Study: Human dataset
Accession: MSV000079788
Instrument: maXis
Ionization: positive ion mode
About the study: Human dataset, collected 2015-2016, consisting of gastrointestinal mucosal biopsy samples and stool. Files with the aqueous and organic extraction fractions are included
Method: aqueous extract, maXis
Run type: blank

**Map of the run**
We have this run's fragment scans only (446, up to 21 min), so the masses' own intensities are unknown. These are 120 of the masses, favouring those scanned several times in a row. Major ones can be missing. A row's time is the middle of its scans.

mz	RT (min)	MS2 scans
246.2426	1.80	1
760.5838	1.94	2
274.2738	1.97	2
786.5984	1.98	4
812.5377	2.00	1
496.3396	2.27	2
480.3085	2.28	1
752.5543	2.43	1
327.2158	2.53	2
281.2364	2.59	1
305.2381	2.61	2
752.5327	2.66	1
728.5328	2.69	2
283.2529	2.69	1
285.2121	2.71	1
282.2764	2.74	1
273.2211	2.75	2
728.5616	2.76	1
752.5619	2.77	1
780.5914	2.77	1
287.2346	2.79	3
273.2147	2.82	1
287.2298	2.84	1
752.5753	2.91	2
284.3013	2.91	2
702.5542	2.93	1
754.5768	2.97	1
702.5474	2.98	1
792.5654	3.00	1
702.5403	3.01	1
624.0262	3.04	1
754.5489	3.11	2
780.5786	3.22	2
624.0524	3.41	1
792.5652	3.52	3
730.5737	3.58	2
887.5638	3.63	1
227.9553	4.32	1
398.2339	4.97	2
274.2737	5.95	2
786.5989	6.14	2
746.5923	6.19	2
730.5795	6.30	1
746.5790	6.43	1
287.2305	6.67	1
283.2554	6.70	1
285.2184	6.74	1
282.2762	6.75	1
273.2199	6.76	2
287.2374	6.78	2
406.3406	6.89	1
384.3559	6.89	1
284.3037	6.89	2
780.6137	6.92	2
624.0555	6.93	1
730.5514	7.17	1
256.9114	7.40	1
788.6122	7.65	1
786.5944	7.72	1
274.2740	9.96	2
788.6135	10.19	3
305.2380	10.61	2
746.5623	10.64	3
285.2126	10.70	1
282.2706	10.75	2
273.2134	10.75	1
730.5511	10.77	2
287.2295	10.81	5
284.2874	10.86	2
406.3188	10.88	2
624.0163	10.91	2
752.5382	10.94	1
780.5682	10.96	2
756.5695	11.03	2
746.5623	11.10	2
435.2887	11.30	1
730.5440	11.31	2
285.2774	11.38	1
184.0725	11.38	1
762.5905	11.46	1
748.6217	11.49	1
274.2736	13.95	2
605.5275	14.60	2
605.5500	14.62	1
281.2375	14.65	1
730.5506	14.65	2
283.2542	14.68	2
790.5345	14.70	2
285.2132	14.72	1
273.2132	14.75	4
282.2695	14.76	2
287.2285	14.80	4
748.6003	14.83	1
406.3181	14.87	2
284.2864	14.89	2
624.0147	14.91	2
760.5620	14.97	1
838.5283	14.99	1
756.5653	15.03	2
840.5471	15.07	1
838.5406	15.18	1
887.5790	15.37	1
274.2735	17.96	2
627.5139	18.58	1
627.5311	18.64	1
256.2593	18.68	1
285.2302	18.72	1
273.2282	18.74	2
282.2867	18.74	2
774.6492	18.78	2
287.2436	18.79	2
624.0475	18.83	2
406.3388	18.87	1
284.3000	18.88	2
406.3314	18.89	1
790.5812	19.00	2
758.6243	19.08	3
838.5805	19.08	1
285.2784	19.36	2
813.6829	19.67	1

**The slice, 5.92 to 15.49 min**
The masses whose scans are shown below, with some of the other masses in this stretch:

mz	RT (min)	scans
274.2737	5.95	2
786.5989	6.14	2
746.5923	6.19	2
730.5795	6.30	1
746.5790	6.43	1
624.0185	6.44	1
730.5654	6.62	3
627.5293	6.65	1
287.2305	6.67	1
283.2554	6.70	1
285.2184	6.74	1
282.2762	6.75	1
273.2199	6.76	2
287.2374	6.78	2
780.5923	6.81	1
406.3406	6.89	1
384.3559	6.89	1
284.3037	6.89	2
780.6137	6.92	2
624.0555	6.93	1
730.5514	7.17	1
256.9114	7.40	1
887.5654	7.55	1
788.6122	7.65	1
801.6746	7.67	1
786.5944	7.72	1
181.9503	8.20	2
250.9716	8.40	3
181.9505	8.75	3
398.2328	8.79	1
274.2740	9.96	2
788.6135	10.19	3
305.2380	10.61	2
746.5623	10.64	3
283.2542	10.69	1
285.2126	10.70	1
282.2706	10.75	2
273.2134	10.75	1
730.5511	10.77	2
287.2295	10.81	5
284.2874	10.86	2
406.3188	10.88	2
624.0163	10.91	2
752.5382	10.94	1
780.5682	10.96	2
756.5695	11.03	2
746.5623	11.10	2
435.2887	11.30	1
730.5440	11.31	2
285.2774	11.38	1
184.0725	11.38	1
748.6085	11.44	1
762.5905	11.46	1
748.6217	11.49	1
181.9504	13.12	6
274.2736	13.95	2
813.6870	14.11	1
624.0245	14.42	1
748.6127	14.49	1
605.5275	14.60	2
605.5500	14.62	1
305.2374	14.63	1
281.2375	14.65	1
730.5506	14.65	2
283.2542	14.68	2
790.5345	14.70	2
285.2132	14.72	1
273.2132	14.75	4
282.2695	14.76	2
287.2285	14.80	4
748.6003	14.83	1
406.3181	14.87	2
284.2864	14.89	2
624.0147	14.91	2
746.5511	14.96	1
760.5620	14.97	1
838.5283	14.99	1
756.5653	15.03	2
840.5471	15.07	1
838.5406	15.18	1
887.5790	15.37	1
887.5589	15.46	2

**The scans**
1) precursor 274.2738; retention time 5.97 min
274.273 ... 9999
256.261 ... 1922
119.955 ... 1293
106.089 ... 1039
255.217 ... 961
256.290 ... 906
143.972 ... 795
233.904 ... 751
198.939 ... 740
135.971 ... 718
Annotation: Tentative composition C16H36NO2+.

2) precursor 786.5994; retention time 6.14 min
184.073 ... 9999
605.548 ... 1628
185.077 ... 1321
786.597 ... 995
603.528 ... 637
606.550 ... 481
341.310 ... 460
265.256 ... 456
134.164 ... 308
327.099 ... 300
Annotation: Composition C44H85NO8P+; not identified further. (p = 0.98). Class: Glycerophospholipids.
Assigned peaks:
m/z 786.597 precursor
m/z 605.548 C39H73O4+
m/z 184.073 C5H15NO4P+

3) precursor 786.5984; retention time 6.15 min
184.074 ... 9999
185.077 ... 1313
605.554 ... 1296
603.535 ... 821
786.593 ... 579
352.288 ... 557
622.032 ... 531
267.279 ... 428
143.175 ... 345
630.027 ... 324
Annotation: phosphatidylcholine; PC 36:2; C44H84NO8P; [M+H]+.
Assigned peaks:
m/z 786.593 precursor
m/z 603.535 C39H71O4+

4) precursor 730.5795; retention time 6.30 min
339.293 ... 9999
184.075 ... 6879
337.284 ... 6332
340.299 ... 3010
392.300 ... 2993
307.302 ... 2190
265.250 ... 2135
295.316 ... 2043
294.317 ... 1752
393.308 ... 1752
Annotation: Tentative composition C41H81NO7P+. This scan alone may not settle the call. (p = 0.71).
Assigned peaks:
m/z 337.284 C18H42O3P+
m/z 294.317 C20H40N+
m/z 265.250 C18H33O+

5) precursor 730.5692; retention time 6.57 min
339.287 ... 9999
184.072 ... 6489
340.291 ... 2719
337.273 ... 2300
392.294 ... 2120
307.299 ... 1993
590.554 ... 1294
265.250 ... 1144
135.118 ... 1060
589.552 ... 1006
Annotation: Composition C41H81NO7P+; not identified further. (p = 0.99).
Assigned peaks:
m/z 589.552 C39H73O3+
m/z 339.287 C21H39O3+
m/z 337.273 C21H37O3+
m/z 307.299 C21H39O+
m/z 265.250 C18H33O+
m/z 184.072 C5H15NO4P+
m/z 135.118 C10H15+

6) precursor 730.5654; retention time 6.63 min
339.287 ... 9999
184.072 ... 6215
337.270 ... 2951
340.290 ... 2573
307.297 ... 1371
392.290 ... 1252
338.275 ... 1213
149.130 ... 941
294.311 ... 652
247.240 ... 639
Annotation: Composition C41H81NO7P+; not identified further. (p = 1.00).
Assigned peaks:
m/z 339.287 C21H39O3+
m/z 337.270 C21H37O3+
m/z 307.297 C21H39O+
m/z 247.240 C18H31+
m/z 184.072 C5H15NO4P+

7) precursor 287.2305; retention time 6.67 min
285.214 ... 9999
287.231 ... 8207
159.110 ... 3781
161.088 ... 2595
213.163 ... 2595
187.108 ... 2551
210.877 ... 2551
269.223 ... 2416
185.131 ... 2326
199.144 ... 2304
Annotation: No formula scored well. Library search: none.

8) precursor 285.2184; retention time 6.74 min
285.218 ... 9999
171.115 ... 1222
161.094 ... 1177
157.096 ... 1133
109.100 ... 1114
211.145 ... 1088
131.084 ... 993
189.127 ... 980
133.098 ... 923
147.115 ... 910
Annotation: Tentative composition C20H29O+. This scan alone may not settle the call.

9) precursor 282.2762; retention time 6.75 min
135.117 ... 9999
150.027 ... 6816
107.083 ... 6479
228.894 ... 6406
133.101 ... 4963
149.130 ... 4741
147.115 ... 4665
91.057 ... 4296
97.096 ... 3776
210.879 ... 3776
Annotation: No formula scored well. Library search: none.

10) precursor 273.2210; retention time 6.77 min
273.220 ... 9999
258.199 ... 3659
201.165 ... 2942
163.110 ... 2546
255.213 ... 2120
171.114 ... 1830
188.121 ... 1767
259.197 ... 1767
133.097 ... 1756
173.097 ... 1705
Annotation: Tentative composition C19H29O+. This scan alone may not settle the call.

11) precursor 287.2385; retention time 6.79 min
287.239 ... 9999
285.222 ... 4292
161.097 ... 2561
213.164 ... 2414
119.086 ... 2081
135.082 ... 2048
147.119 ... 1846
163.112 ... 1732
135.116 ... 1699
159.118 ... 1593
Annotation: Candidate ion formulas, none certain: C20H31O+, score 0.71. If C20H31O+: assigned ions: 213.164 C16H21+, 163.112 C11H15O+, 161.097 C11H13O+, 159.118 C12H15+, 135.116 C10H15+, 119.086 C9H11+. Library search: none.

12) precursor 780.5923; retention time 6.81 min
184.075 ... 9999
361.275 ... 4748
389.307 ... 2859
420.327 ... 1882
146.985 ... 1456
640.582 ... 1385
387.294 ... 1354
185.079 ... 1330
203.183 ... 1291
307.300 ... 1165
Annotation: Tentative composition C45H83NO7P+.
Assigned peaks:
m/z 307.300 C21H39O+
m/z 184.075 C12H10NO+

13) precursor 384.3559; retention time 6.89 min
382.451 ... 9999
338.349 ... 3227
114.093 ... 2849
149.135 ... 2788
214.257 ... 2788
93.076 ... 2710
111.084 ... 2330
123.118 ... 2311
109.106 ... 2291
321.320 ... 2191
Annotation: Neutral losses: CH2O2 to 338.349. No formula scored well. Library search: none.

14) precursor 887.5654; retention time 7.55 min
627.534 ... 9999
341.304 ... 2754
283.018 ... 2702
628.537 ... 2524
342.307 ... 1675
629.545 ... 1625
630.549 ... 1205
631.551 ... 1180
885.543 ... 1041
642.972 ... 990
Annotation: C47H84O13P+; most likely C47H83O13P as [M+H]+. No structure assigned. (p = 0.74).
Assigned peaks:
m/z 627.534 C41H71O4+
m/z 341.304 C21H41O3+

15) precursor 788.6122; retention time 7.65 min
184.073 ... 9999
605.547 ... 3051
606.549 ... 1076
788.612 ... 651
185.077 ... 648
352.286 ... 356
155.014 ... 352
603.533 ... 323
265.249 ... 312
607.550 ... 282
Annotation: Lipid: PC 36:1 (C44H86NO8P, [M+H]+).
Assigned peaks:
m/z 788.612 precursor
m/z 605.547 C39H73O4+
m/z 184.073 C5H15NO4P+

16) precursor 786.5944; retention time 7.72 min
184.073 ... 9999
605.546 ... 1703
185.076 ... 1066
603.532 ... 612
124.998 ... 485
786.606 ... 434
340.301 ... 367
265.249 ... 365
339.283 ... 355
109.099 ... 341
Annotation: phosphatidylcholine; PC 36:2; C44H84NO8P; [M+H]+.
Assigned peaks:
m/z 786.606 precursor
m/z 603.532 C39H71O4+
m/z 184.073 C5H15NO4P+

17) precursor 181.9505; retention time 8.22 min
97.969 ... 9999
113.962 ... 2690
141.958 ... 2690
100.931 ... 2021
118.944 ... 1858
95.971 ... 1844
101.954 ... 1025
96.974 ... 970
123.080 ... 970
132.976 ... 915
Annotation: Reads as inorganic or metal-containing ion. This scan alone may not settle the call. (p = 0.78)

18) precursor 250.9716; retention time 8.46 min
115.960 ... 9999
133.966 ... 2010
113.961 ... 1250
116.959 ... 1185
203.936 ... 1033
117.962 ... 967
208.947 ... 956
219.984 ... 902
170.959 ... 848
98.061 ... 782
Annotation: No formula scored well. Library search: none.

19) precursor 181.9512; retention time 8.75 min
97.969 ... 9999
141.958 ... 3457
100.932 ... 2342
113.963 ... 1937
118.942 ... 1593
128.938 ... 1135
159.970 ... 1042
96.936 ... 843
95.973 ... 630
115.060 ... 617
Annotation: Reads as inorganic or metal-containing ion. (p = 0.80)

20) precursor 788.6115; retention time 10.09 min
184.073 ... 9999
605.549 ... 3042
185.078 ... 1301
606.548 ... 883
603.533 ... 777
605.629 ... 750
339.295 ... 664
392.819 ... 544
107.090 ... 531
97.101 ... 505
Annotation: [M+H]+ of PC 36:1, C44H86NO8P (rule-based lipid annotation). Sum composition; the individual chains are not resolved.
Assigned peaks:
m/z 605.549 C39H73O4+
m/z 603.533 C39H71O4+
m/z 184.073 C5H15NO4P+
m/z 97.101 C7H13+

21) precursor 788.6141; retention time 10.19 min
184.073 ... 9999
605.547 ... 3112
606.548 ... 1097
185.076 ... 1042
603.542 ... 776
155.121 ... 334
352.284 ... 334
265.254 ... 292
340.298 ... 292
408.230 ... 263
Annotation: Lipid: PC 36:1 (C44H86NO8P, [M+H]+).
Assigned peaks:
m/z 605.547 C39H73O4+
m/z 184.073 C5H15NO4P+

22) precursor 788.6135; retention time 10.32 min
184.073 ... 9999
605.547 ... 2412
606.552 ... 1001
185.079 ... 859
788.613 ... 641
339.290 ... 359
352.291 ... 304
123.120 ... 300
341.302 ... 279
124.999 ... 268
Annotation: PC 36:1, C44H86NO8P, [M+H]+; phosphatidylcholine by its class-specific fragments. Sum composition; the individual chains are not resolved.
Assigned peaks:
m/z 788.613 precursor
m/z 605.547 C39H73O4+
m/z 184.073 C5H15NO4P+

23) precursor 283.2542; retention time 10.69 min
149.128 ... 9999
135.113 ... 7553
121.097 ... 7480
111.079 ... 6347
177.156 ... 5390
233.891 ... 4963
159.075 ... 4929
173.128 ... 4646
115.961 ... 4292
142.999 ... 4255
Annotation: No formula scored well. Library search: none.

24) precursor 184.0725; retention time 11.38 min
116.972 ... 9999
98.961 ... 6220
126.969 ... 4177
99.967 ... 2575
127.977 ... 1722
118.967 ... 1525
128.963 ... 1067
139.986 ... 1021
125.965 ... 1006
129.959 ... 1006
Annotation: Tentative composition C5H15NO4P+. Much of the strong signal is not assigned to this ion.

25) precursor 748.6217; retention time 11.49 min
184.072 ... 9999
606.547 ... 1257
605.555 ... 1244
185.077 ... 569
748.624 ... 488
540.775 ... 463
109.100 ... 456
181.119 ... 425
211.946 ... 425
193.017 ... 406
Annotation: Level 3: PC O-34:0 | C42H86NO7P | [M+H]+.
Assigned peaks:
m/z 748.624 precursor
m/z 184.072 C5H15NO4P+
m/z 109.100 C8H13+

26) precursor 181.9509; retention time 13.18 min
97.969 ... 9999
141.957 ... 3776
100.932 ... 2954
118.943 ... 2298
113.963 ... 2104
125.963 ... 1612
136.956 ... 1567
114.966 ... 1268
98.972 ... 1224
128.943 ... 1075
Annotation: Reads as inorganic or metal-containing ion. This scan alone may not settle the call. (p = 0.78)

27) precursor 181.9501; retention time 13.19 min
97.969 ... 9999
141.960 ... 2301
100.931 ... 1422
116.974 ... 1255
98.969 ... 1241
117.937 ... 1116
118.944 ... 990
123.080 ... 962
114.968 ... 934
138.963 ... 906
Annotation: Reads as inorganic or metal-containing ion. This scan alone may not settle the call. (p = 0.78)

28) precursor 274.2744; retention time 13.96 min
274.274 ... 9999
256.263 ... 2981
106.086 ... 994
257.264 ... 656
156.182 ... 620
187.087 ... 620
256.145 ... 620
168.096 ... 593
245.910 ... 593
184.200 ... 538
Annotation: Tentative composition C16H36NO2+.

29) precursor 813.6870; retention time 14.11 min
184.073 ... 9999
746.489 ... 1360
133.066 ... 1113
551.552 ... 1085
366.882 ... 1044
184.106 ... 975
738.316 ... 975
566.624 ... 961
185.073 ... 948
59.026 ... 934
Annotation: Fragments are those of a sphingomyelin. Mass fits SM 42:2;O2, C47H93N2O6P, as [M+H]+. Only the total of carbons and double bonds is known.
Assigned peaks:
m/z 566.624 C38H80NO+
m/z 551.552 C35H71N2O2+
m/z 184.073 C5H15NO4P+
m/z 133.066 C9H9O+

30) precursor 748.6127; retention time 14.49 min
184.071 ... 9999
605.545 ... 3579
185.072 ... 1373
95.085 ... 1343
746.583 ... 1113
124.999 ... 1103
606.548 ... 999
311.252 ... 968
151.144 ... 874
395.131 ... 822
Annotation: By mass alone: 95.085 C7H11+. No formula scored well. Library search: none.

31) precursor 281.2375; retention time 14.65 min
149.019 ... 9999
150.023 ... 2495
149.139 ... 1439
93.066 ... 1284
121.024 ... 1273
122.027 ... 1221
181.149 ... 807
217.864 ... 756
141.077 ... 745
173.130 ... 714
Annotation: By mass alone: 149.139 C5H17N4O+. No formula scored well. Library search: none.

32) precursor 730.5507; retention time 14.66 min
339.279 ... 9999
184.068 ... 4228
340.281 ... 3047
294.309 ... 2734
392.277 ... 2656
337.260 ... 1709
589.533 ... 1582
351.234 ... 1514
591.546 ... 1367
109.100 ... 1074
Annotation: Neutral losses: C2H8NO4P to 589.533. No formula scored well. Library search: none.

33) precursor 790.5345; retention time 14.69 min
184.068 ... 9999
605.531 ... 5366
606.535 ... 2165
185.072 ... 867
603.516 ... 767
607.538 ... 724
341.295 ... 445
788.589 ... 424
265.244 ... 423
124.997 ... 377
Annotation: Tentative composition C45H77NO8P+. The call may need more than this one scan. Much of the strong signal is not assigned to this ion.

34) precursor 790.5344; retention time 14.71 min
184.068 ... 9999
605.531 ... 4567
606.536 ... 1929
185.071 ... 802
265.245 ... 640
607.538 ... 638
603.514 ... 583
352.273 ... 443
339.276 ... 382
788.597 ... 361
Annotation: Tentative composition C45H77NO8P+. The call may need more than this one scan. Much of the strong signal is not assigned to this ion.

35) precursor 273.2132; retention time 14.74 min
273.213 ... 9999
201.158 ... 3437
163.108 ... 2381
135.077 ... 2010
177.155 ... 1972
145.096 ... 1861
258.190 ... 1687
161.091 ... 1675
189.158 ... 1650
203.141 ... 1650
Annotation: No formula scored well. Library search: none.

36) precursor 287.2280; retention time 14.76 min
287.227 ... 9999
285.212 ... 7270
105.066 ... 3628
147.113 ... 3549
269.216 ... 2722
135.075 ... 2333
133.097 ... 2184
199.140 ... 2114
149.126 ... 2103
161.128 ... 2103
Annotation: Neutral losses: H2O to 269.216. No formula scored well. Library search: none.

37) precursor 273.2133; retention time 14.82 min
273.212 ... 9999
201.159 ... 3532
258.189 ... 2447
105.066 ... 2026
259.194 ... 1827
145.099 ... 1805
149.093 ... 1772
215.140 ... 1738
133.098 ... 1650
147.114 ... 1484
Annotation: No formula scored well. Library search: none.

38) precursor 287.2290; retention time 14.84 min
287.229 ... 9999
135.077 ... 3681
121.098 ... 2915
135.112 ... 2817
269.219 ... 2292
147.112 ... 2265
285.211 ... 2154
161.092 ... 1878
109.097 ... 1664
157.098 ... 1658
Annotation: Neutral losses: H2O to 269.219. No formula scored well. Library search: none.

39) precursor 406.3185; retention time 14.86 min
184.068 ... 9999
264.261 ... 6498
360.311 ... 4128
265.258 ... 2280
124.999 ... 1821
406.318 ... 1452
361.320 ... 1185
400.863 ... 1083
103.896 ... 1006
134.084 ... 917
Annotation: Neutral losses: CH2O2 to 360.311. No formula scored well. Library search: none.

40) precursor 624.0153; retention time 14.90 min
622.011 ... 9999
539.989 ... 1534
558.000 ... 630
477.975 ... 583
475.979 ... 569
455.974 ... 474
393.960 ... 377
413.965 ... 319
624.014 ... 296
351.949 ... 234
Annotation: Reads as inorganic or metal-containing ion. (p = 0.80)

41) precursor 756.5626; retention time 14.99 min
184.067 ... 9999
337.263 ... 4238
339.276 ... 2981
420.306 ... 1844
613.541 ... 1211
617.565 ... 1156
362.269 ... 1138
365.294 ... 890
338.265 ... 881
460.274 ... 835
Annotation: Tentative composition C41H79N3O7P+.

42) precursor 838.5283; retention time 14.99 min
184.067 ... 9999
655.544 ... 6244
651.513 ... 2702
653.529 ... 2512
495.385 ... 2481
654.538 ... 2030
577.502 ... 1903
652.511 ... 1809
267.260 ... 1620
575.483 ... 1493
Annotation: No formula scored well. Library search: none.

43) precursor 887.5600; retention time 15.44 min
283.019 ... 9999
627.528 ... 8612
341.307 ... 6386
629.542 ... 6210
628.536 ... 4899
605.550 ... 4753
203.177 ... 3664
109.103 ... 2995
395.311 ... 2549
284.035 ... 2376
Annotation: A weak lead: PI 36:1, C45H85O13P, [M+Na]+. (p = 0.66)

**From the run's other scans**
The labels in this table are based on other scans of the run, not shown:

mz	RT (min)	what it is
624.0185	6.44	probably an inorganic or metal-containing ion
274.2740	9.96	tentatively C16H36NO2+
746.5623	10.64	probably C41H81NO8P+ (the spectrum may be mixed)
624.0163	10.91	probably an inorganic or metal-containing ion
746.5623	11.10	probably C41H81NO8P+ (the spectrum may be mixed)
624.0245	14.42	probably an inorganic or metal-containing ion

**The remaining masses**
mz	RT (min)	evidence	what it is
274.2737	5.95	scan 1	tentatively C16H36NO2+
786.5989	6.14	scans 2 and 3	PC 36:2, C44H84NO8P [M+H]+
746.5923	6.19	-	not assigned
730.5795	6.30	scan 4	tentatively C41H81NO7P+
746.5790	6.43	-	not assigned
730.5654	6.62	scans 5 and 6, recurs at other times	C41H81NO7P+ (perhaps background, or a peak's tail)
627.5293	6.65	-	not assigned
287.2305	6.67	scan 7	not assigned
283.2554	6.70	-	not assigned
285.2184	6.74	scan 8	tentatively C20H29O+
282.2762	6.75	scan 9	not assigned
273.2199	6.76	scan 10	tentatively C19H29O+
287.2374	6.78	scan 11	not assigned
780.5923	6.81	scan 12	tentatively C45H83NO7P+
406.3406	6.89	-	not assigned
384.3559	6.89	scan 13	not assigned
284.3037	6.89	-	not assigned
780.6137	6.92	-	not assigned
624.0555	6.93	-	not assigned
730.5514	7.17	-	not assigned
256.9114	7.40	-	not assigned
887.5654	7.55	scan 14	probably C47H83O13P [M+H]+
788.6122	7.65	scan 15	PC 36:1, C44H86NO8P [M+H]+
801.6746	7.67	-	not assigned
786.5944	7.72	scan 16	PC 36:2, C44H84NO8P [M+H]+
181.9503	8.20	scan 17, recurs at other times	probably an inorganic or metal-containing ion (perhaps background, or a peak's tail)
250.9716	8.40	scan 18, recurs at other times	not assigned (perhaps background, or a peak's tail)
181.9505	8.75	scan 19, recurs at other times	probably an inorganic or metal-containing ion (perhaps background, or a peak's tail)
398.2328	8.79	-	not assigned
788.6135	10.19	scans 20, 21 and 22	PC 36:1, C44H86NO8P [M+H]+
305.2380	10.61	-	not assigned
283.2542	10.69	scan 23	not assigned
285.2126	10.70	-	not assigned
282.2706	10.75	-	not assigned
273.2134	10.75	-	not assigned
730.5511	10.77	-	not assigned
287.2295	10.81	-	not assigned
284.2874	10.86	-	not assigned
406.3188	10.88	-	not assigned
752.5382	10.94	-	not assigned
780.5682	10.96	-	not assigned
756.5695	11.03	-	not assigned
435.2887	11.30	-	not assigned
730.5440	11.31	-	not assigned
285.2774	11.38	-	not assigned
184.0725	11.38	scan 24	tentatively C5H15NO4P+ (the spectrum may be mixed)
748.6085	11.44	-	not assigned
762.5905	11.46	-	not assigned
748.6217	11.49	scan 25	PC O-34:0, C42H86NO7P [M+H]+
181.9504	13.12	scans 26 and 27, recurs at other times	probably an inorganic or metal-containing ion (perhaps background, or a peak's tail)
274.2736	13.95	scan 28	tentatively C16H36NO2+
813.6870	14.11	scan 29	SM 42:2;O2, C47H93N2O6P [M+H]+
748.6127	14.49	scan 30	not assigned
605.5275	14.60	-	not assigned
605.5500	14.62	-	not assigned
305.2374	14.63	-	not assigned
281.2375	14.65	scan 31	not assigned
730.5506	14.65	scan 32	not assigned
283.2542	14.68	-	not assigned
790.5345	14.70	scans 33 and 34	tentatively C45H77NO8P+ (the spectrum may be mixed)
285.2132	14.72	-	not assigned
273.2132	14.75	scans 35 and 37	not assigned
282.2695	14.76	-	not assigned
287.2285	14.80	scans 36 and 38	not assigned
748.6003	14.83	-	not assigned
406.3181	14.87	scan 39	not assigned
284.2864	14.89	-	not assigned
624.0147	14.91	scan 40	probably an inorganic or metal-containing ion
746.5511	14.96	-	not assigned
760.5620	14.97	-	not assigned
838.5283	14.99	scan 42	not assigned
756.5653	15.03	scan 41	tentatively C41H79N3O7P+
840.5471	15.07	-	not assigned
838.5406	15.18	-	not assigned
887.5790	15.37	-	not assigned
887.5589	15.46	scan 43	tentatively PI 36:1, C45H85O13P [M+Na]+